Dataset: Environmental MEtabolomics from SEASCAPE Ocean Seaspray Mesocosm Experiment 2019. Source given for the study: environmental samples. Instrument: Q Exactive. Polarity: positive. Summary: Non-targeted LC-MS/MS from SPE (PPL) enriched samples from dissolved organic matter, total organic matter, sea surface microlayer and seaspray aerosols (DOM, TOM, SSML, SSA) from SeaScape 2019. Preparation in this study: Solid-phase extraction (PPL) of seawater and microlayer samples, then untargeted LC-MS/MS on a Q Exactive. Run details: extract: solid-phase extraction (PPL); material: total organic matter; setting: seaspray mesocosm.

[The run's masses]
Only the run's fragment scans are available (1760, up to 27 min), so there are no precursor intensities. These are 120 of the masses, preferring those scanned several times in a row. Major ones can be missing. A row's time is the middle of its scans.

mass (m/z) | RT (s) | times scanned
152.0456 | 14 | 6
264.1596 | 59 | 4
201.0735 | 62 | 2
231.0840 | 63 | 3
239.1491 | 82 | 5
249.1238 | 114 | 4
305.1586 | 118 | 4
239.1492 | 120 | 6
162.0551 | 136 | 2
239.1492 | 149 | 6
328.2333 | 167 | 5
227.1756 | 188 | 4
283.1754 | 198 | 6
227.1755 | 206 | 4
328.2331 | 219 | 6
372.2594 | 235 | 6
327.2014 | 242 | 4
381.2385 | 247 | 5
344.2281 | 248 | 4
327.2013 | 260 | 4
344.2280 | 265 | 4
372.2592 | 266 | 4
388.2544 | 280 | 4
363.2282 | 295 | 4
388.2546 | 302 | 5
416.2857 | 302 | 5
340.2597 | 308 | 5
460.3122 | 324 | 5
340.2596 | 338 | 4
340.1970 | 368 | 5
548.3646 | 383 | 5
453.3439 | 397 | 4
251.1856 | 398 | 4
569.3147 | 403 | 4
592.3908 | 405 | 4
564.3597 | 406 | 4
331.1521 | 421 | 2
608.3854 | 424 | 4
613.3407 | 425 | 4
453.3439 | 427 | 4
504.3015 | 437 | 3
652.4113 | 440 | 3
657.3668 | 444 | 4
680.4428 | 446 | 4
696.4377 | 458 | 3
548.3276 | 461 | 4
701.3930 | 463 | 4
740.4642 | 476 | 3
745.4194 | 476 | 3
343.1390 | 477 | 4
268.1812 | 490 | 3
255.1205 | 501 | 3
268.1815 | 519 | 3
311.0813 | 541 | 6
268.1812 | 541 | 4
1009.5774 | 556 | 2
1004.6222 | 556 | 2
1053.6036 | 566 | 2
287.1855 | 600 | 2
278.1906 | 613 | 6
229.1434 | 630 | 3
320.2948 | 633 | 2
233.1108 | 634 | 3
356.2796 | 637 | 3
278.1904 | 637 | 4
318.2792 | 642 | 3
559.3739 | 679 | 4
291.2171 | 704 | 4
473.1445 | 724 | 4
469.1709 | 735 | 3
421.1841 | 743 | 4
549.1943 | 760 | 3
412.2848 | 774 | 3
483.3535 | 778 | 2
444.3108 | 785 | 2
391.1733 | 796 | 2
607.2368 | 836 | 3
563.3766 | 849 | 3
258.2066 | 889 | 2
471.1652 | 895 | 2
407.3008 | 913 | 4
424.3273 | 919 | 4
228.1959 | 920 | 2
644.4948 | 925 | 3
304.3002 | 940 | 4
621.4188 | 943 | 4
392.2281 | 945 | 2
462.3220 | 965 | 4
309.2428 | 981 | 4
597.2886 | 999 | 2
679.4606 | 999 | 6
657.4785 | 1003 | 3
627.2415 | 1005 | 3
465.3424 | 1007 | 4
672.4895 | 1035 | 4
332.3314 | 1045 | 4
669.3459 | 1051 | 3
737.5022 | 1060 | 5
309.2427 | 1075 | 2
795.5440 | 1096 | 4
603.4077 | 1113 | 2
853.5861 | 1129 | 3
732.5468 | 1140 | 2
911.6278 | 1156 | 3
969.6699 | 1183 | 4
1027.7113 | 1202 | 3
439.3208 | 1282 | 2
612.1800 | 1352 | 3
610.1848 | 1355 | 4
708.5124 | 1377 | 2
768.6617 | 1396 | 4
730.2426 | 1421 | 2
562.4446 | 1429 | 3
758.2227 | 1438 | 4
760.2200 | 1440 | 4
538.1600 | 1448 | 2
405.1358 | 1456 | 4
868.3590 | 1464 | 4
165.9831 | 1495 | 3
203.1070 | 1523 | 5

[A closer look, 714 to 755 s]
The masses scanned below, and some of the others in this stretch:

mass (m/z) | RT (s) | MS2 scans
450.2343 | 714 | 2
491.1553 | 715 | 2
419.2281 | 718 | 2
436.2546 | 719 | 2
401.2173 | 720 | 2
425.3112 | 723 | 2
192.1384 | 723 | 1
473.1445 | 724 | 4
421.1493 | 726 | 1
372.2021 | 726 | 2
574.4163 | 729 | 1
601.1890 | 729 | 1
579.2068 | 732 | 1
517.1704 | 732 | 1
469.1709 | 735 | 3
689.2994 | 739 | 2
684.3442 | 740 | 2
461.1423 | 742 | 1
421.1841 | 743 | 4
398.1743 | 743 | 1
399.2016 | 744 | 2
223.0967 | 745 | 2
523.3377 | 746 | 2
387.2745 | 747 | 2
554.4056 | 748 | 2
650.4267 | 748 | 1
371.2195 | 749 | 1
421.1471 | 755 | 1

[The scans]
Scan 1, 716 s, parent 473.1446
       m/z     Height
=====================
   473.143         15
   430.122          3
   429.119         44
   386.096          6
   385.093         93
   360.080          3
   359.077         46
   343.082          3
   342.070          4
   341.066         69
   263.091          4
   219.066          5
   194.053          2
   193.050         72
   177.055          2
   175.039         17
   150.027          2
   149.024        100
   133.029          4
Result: Composition C24H25O10+; not identified further.
Assigned peaks:
473.143 = C24H25O10+ precursor
429.119 = C22H21O9+ (loss of C2H4O)
385.093 = C20H17O8+ (loss of C4H8O2)
359.077 = C18H15O8+
341.066 = C18H13O7+
263.091 = C14H15O5+
219.066 = C12H11O4+
193.050 = C10H9O4+
175.039 = C10H7O3+
149.024 = C8H5O3+

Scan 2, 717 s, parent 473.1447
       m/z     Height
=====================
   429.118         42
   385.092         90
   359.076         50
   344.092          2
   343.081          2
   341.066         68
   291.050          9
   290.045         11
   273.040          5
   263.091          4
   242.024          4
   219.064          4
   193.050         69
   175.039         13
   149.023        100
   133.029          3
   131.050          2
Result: [M+H]+ of C24H24O10; a weak lead is O=C1OCCOCCOC(=O)c2cccc(c2)C(=O)OCCOCCOC(=O)c2cccc1c2 or something close to it.
Assigned peaks:
429.118 = C22H21O9+ (loss of C2H4O)
385.092 = C20H17O8+ (loss of C4H8O2)
359.076 = C18H15O8+
341.066 = C18H13O7+
291.050 = C14H11O7+
273.040 = C14H9O6+
219.064 = C12H11O4+
193.050 = C10H9O4+
175.039 = C10H7O3+
149.023 = C8H5O3+

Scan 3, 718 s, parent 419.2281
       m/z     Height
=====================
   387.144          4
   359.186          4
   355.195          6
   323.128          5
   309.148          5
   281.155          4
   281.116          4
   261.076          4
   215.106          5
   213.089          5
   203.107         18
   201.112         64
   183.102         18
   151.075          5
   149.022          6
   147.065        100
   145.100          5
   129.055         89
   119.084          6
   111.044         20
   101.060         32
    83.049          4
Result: Tentatively (AA-BD)2 linear, O=C(O)CCCCC(=O)OCCCCOC(=O)CCCCC(=O)OCCCCO (C20H34O9, [M+H]+).
Possible structures for C20H34O9 [M+H]+ (probability):
(AA-BD)2 linear, O=C(O)CCCCC(=O)OCCCCOC(=O)CCCCC(=O)OCCCCO, p=0.59
something else, p=0.41
Assigned peaks:
215.106 = C14H15O2+
203.107 = C13H15O2+
201.112 = C10H17O4+
183.102 = C10H15O3+
151.075 = C9H11O2+
147.065 = C6H11O4+
145.100 = C11H13+
129.055 = C6H9O3+
111.044 = C6H7O2+
101.060 = C5H9O2+
83.049 = C5H7O+

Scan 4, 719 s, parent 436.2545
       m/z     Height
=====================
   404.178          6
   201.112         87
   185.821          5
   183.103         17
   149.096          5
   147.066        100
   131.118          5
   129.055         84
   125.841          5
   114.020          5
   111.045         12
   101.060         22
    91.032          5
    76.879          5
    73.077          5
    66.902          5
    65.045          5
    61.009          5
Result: Elutes with scan 3, and together they fit one molecule, C20H34O9, as [M+H]+ there and [M+NH4]+ here. Likely (AA-BD)2 linear, O=C(O)CCCCC(=O)OCCCCOC(=O)CCCCC(=O)OCCCCO (C20H34O9, [M+NH4]+).
Possible structures for C20H34O9 [M+NH4]+ (probability):
(AA-BD)2 linear, O=C(O)CCCCC(=O)OCCCCOC(=O)CCCCC(=O)OCCCCO, p=0.79
something else, p=0.21
Assigned peaks:
201.112 = C10H17O4+
149.096 = C10H13O+
147.066 = C6H11O4+ (piece *OC(=O)CCCCC(=O)O)
129.055 = C6H9O3+
111.045 = C6H7O2+
101.060 = C5H9O2+ (piece *CCCCC(=O)O)

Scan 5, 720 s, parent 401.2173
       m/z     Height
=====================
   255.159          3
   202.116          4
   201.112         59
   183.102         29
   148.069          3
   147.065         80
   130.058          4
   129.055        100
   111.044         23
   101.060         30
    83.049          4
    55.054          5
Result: Elutes with scan 4, and the two masses fit one molecule, C20H34O9, as [M+NH4]+ there and [M+H-H2O]+ here. The ion is then C20H33O8+.
Assigned peaks:
201.112 = C10H17O4+
183.102 = C10H15O3+
147.065 = C6H11O4+
129.055 = C6H9O3+
111.044 = C6H7O2+
101.060 = C5H9O2+
55.054 = C4H7+

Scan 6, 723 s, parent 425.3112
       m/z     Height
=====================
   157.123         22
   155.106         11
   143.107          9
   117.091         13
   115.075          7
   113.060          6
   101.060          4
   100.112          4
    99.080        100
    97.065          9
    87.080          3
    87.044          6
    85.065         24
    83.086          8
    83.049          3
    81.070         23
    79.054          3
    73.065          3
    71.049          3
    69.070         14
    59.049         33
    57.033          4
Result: [M+H]+ of C21H44O8; a weak lead is PPG (7), CC(O)COC(C)COC(C)COC(C)COC(C)COC(C)COC(C)CO or something close to it.
Possible structures for C21H44O8 [M+H]+ (probability):
PPG (7), CC(O)COC(C)COC(C)COC(C)COC(C)COC(C)COC(C)CO, p=0.10
something else, p=0.90
Assigned peaks:
157.123 = C9H17O2+
155.106 = C9H15O2+
143.107 = C8H15O2+
117.091 = C6H13O2+
115.075 = C6H11O2+
113.060 = C6H9O2+
99.080 = C6H11O+
97.065 = C6H9O+
87.044 = C4H7O2+
85.065 = C5H9O+
83.086 = C6H11+
81.070 = C6H9+
69.070 = C5H9+
59.049 = C3H7O+
57.033 = C3H5O+

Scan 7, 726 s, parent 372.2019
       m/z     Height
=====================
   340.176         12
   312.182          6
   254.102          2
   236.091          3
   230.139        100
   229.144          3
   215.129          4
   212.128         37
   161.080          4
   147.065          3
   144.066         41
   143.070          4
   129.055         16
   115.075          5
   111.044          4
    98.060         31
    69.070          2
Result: Composition C18H30NO7+; not identified further.
Assigned peaks:
340.176 = C17H26NO6+ (loss of CH4O)
230.139 = C11H20NO4+
212.128 = C11H18NO3+
161.080 = C7H13O4+
144.066 = C6H10NO3+
129.055 = C6H9O3+
115.075 = C6H11O2+
111.044 = C6H7O2+
98.060 = C5H8NO+

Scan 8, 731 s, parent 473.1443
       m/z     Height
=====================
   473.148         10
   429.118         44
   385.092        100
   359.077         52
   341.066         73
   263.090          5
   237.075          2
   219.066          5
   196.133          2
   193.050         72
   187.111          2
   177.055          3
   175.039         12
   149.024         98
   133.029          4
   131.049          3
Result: Composition C24H25O10+; not identified further.
Assigned peaks:
473.148 = C24H25O10+ precursor
429.118 = C22H21O9+ (loss of C2H4O)
385.092 = C20H17O8+ (loss of C4H8O2)
359.077 = C18H15O8+
341.066 = C18H13O7+
219.066 = C12H11O4+
193.050 = C10H9O4+
175.039 = C10H7O3+
149.024 = C8H5O3+
133.029 = C8H5O2+

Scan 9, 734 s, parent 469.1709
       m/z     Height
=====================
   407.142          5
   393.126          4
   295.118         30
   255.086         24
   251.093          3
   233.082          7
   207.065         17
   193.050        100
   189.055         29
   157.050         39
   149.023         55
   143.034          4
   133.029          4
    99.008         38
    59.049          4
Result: Ion C22H29O11+, likely [M+H]+ of C22H28O11; structure open.
Assigned peaks:
295.118 = C15H19O6+
255.086 = C12H15O6+
233.082 = C13H13O4+
207.065 = C11H11O4+
193.050 = C10H9O4+
189.055 = C11H9O3+
157.050 = C7H9O4+
149.023 = C8H5O3+
143.034 = C6H7O4+
133.029 = C8H5O2+
99.008 = C4H3O3+

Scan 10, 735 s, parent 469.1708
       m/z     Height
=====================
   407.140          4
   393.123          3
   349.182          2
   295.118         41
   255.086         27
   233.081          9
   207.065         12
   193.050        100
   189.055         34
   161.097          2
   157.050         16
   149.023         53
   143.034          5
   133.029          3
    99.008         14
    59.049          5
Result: Composition C22H29O11+; not identified further.
Assigned peaks:
295.118 = C15H19O6+
255.086 = C12H15O6+
233.081 = C13H13O4+
207.065 = C11H11O4+
193.050 = C10H9O4+
189.055 = C11H9O3+
157.050 = C7H9O4+
149.023 = C8H5O3+
143.034 = C6H7O4+
99.008 = C4H3O3+
59.049 = C3H7O+

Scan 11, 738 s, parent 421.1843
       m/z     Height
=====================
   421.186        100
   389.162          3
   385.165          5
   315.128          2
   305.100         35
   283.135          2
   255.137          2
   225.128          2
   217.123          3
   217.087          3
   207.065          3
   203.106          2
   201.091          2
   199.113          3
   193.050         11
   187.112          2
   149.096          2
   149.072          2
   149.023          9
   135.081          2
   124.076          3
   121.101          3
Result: Small ions: 149.096 C10H13O+, 135.081 C9H11O+, 124.076 C7H10NO+, 121.101 C9H13+. Formula: undetermined. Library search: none.

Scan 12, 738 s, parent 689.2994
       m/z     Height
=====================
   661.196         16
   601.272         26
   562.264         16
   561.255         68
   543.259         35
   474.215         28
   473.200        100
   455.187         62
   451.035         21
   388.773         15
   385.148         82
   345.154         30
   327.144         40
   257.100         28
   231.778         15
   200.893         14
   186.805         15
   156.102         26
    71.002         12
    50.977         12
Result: Ion C30H50NaO16+, likely [M+Na]+ of C30H50O16; structure open. This ion alone may not settle the call.
Assigned peaks:
601.272 = C25H45O16+ (loss of C5H5Na)
561.255 = C26H41O13+
473.200 = C20H34NaO11+
455.187 = C20H32NaO10+
345.154 = C16H25O8+
327.144 = C16H23O7+
257.100 = C10H18NaO6+

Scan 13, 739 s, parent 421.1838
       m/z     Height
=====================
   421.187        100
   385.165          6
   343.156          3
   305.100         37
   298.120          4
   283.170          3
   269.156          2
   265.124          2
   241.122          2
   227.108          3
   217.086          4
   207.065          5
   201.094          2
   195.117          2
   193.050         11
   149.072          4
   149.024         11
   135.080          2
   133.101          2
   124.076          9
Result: Small ions: 135.080 C9H11O+, 133.101 C10H13+, 124.076 C7H10NO+. Formula: undetermined. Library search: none.

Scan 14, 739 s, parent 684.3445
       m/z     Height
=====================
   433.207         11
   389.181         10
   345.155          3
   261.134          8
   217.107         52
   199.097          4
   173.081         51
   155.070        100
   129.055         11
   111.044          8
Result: Elutes with scan 12, and together they fit one molecule, C30H50O16, as [M+Na]+ there and [M+NH4]+ here. So this ion is probably C30H54NO16+.
Assigned peaks:
433.207 = C20H33O10+
389.181 = C18H29O9+
261.134 = C12H21O6+
217.107 = C10H17O5+
199.097 = C10H15O4+
173.081 = C8H13O4+
155.070 = C8H11O3+
129.055 = C6H9O3+
111.044 = C6H7O2+

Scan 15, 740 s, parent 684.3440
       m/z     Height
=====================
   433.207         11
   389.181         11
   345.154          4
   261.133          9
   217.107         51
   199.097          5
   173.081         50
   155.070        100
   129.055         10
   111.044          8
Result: Comes out with scan 12, and together they fit one molecule, C30H50O16, as [M+Na]+ there and [M+NH4]+ here. That would make the ion C30H54NO16+.
Assigned peaks:
433.207 = C20H33O10+
389.181 = C18H29O9+
261.133 = C12H21O6+
217.107 = C10H17O5+
199.097 = C10H15O4+
173.081 = C8H13O4+
155.070 = C8H11O3+
129.055 = C6H9O3+
111.044 = C6H7O2+

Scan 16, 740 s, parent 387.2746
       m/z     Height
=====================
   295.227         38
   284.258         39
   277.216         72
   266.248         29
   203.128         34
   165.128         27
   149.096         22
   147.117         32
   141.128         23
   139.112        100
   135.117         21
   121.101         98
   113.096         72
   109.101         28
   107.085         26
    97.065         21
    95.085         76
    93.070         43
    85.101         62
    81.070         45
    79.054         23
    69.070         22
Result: Composition C21H39O6+; not identified further.
Assigned peaks:
295.227 = C18H31O3+ (loss of C3H8O3)
277.216 = C18H29O2+
203.128 = C10H19O4+
165.128 = C11H17O+
149.096 = C10H13O+
147.117 = C11H15+
141.128 = C9H17O+
139.112 = C9H15O+
135.117 = C10H15+
121.101 = C9H13+
113.096 = C7H13O+
109.101 = C8H13+
107.085 = C8H11+
97.065 = C6H9O+
95.085 = C7H11+
93.070 = C7H9+
85.101 = C6H13+
81.070 = C6H9+
79.054 = C6H7+
69.070 = C5H9+

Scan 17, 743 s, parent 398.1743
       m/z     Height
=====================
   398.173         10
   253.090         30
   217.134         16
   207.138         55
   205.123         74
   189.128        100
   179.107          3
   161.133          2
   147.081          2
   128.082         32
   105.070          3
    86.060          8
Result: Ion C18H28N3O5S+, likely [M+H]+ of C18H27N3O5S; structure open.
Assigned peaks:
398.173 = C18H28N3O5S+ precursor
253.090 = C13H17O3S+
217.134 = C13H17N2O+
207.138 = C13H19O2+
205.123 = C13H17O2+
189.128 = C13H17O+
128.082 = C5H10N3O+
86.060 = C4H8NO+

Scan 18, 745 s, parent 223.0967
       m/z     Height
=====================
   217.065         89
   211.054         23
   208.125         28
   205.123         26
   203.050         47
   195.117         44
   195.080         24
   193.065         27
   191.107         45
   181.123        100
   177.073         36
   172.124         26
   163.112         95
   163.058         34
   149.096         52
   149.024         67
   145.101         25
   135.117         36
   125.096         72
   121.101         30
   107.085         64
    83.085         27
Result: Ion C12H15O4+, likely [M+H]+ of C12H14O4; structure open.

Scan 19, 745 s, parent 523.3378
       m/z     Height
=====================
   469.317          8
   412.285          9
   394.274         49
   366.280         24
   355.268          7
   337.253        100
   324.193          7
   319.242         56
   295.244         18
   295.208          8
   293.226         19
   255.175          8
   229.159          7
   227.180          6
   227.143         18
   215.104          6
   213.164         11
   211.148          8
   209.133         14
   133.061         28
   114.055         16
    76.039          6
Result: Composition C28H47N2O7+; not identified further.

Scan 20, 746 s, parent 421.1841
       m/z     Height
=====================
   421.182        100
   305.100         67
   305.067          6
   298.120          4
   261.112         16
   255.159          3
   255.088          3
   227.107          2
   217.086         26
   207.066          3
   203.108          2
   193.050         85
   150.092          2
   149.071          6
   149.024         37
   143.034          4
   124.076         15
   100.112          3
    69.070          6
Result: Best ion formula, uncertain: C20H30NaO8+. This scan alone may not settle the call.
Assigned peaks:
421.182 = C20H30NaO8+ precursor
305.100 = C14H18NaO6+
261.112 = C15H17O4+
217.086 = C13H13O3+
193.050 = C10H9O4+
149.024 = C8H5O3+
143.034 = C6H7O4+
69.070 = C5H9+

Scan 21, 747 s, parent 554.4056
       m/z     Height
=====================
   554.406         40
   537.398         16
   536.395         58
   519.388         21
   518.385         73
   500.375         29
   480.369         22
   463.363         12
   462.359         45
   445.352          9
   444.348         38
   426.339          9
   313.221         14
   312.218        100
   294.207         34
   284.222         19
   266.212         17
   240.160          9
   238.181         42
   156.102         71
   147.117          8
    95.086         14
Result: Composition C31H56NO7+; not identified further.
Assigned peaks:
554.406 = C31H56NO7+ precursor
536.395 = C31H54NO6+ (loss of H2O)
518.385 = C31H52NO5+ (loss of 2 H2O)
500.375 = C31H50NO4+ (loss of 3 H2O)
480.369 = C28H50NO5+ (loss of C3H6O2)
462.359 = C28H48NO4+ (loss of C3H8O3)
444.348 = C28H46NO3+
312.218 = C17H30NO4+
294.207 = C17H28NO3+
284.222 = C16H30NO3+
266.212 = C16H28NO2+
240.160 = C13H22NO3+
238.181 = C14H24NO2+
156.102 = C8H14NO2+
147.117 = C11H15+
95.086 = C7H11+

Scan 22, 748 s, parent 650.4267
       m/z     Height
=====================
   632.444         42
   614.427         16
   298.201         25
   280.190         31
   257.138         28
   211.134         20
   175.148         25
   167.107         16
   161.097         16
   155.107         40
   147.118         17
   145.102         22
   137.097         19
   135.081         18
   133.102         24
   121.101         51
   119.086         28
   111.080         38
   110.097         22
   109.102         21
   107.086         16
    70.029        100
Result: Composition C36H60NO9+; not identified further.
Assigned peaks:
298.201 = C16H28NO4+
280.190 = C16H26NO3+
257.138 = C13H21O5+
175.148 = C13H19+
167.107 = C10H15O2+
161.097 = C11H13O+
155.107 = C9H15O2+
147.118 = C11H15+
145.102 = C11H13+
137.097 = C9H13O+
135.081 = C9H11O+
133.102 = C10H13+
121.101 = C9H13+
119.086 = C9H11+
111.080 = C7H11O+
110.097 = C7H12N+
109.102 = C8H13+
107.086 = C8H11+
70.029 = C3H4NO+

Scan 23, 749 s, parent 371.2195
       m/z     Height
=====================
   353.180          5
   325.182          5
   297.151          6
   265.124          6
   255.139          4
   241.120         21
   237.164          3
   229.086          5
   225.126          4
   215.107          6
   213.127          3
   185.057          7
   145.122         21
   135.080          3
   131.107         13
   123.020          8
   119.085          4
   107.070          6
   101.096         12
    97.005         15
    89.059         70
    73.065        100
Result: Composition C16H36O7P+; not identified further.
Assigned peaks:
241.120 = C9H22O5P+
185.057 = C5H14O5P+
145.122 = C8H17O2+
131.107 = C7H15O2+
123.020 = C3H8O3P+
119.085 = C9H11+
107.070 = C4H11O3+
101.096 = C6H13O+
97.005 = CH6O3P+
89.059 = C4H9O2+
73.065 = C4H9O+

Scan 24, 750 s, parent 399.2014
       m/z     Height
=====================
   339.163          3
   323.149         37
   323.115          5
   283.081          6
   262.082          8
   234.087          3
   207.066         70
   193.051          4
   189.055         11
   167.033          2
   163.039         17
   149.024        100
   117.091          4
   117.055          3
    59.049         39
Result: Ion C20H31O8+, likely [M+H]+ of C20H30O8; structure open. Class: Benzene and substituted derivatives.
Possible structures for C20H30O8 [M+H]+ (probability):
bis[2-(2-hydroxypropoxy)propyl] benzene-1,4-dicarboxylate, CC(O)COC(C)COC(=O)c1ccc(C(=O)OCC(C)OCC(C)O)cc1, p=0.21
CC(O)COCC(C)OC(=O)c1ccc(C(=O)OC(C)COCC(C)O)cc1, p=0.08
bis[3-(3-hydroxypropoxy)propyl] benzene-1,4-dicarboxylate, O=C(OCCCOCCCO)c1ccc(C(=O)OCCCOCCCO)cc1, p=0.06
bis[3-(3-hydroxypropoxy)propyl] benzene-1,3-dicarboxylate, O=C(OCCCOCCCO)c1cccc(C(=O)OCCCOCCCO)c1, p=0.05
something else, p=0.60
Assigned peaks:
323.149 = C17H23O6+ (loss of C3H8O2)
283.081 = C13H15O7+
207.066 = C11H11O4+
189.055 = C11H9O3+
163.039 = C9H7O3+
149.024 = C8H5O3+
117.091 = C6H13O2+
59.049 = C3H7O+

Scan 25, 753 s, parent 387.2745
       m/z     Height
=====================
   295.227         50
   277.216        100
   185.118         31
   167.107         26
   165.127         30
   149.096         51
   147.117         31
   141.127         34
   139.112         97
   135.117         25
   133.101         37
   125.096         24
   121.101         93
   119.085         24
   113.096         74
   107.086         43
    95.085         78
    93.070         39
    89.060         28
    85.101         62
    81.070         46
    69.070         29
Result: Composition C21H39O6+; not identified further.
Assigned peaks:
295.227 = C18H31O3+ (loss of C3H8O3)
277.216 = C18H29O2+
185.118 = C10H17O3+
167.107 = C10H15O2+
165.127 = C11H17O+
149.096 = C10H13O+
147.117 = C11H15+
141.127 = C9H17O+
139.112 = C9H15O+
135.117 = C10H15+
133.101 = C10H13+
125.096 = C8H13O+
121.101 = C9H13+
119.085 = C9H11+
113.096 = C7H13O+
107.086 = C8H11+
95.085 = C7H11+
93.070 = C7H9+
85.101 = C6H13+
81.070 = C6H9+
69.070 = C5H9+

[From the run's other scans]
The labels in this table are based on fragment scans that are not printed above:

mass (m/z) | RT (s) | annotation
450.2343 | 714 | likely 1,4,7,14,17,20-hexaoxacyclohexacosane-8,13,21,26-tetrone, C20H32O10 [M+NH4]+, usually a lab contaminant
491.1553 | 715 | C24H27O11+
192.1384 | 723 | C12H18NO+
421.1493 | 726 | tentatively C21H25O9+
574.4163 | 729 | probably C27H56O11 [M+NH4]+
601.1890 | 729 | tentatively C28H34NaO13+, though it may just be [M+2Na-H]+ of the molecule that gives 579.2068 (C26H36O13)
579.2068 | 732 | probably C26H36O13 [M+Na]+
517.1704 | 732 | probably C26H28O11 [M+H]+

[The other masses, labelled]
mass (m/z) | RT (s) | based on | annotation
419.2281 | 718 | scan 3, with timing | probably [M+H]+ of the molecule that gives 436.2546 (likely (AA-BD)2 linear), usually a lab contaminant
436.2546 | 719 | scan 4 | likely (AA-BD)2 linear, C20H34O9 [M+NH4]+, usually a lab contaminant
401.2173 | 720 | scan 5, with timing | probably [M+H-H2O]+ of the molecule that gives 436.2546 (likely (AA-BD)2 linear), usually a lab contaminant
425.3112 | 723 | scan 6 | tentatively PPG (7) or an isomer, C21H44O8 [M+H]+, usually a lab contaminant
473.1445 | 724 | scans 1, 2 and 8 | tentatively O=C1OCCOCCOC(=O)c2cccc(c2)C(=O)OCCOCCOC(=O)c2cccc1c2 or an isomer, C24H24O10 [M+H]+, usually a lab contaminant
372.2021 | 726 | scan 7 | C18H30NO7+
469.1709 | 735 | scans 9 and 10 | probably C22H28O11 [M+H]+
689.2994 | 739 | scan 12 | probably C30H50O16 [M+Na]+
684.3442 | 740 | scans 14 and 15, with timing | probably [M+NH4]+ of the molecule that gives 689.2994 (C30H50O16)
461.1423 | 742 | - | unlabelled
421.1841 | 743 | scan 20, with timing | probably [M+Na]+ of the molecule that gives 399.2016 (C20H30O8)
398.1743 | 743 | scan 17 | probably C18H27N3O5S [M+H]+
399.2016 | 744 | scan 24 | probably C20H30O8 [M+H]+
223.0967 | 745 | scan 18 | probably C12H14O4 [M+H]+
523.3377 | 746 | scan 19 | probably C28H47N2O7+
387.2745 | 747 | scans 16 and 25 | C21H39O6+
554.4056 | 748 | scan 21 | C31H56NO7+
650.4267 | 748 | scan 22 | C36H60NO9+
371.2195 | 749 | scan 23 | C16H36O7P+
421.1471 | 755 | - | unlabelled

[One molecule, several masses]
- At 719 s, 3 masses probably come from one molecule, likely (AA-BD)2 linear (C20H34O9), usually a lab contaminant: 436.2546 [M+NH4]+, 419.2281 [M+H]+ and 401.2173 [M+H-H2O]+.
- At 739 s, 2 masses probably come from one molecule, C30H50O16: 689.2994 [M+Na]+ and 684.3442 [M+NH4]+.
- At 744 s, 2 masses probably come from one molecule, C20H30O8: 399.2016 [M+H]+ and 421.1841 [M+Na]+.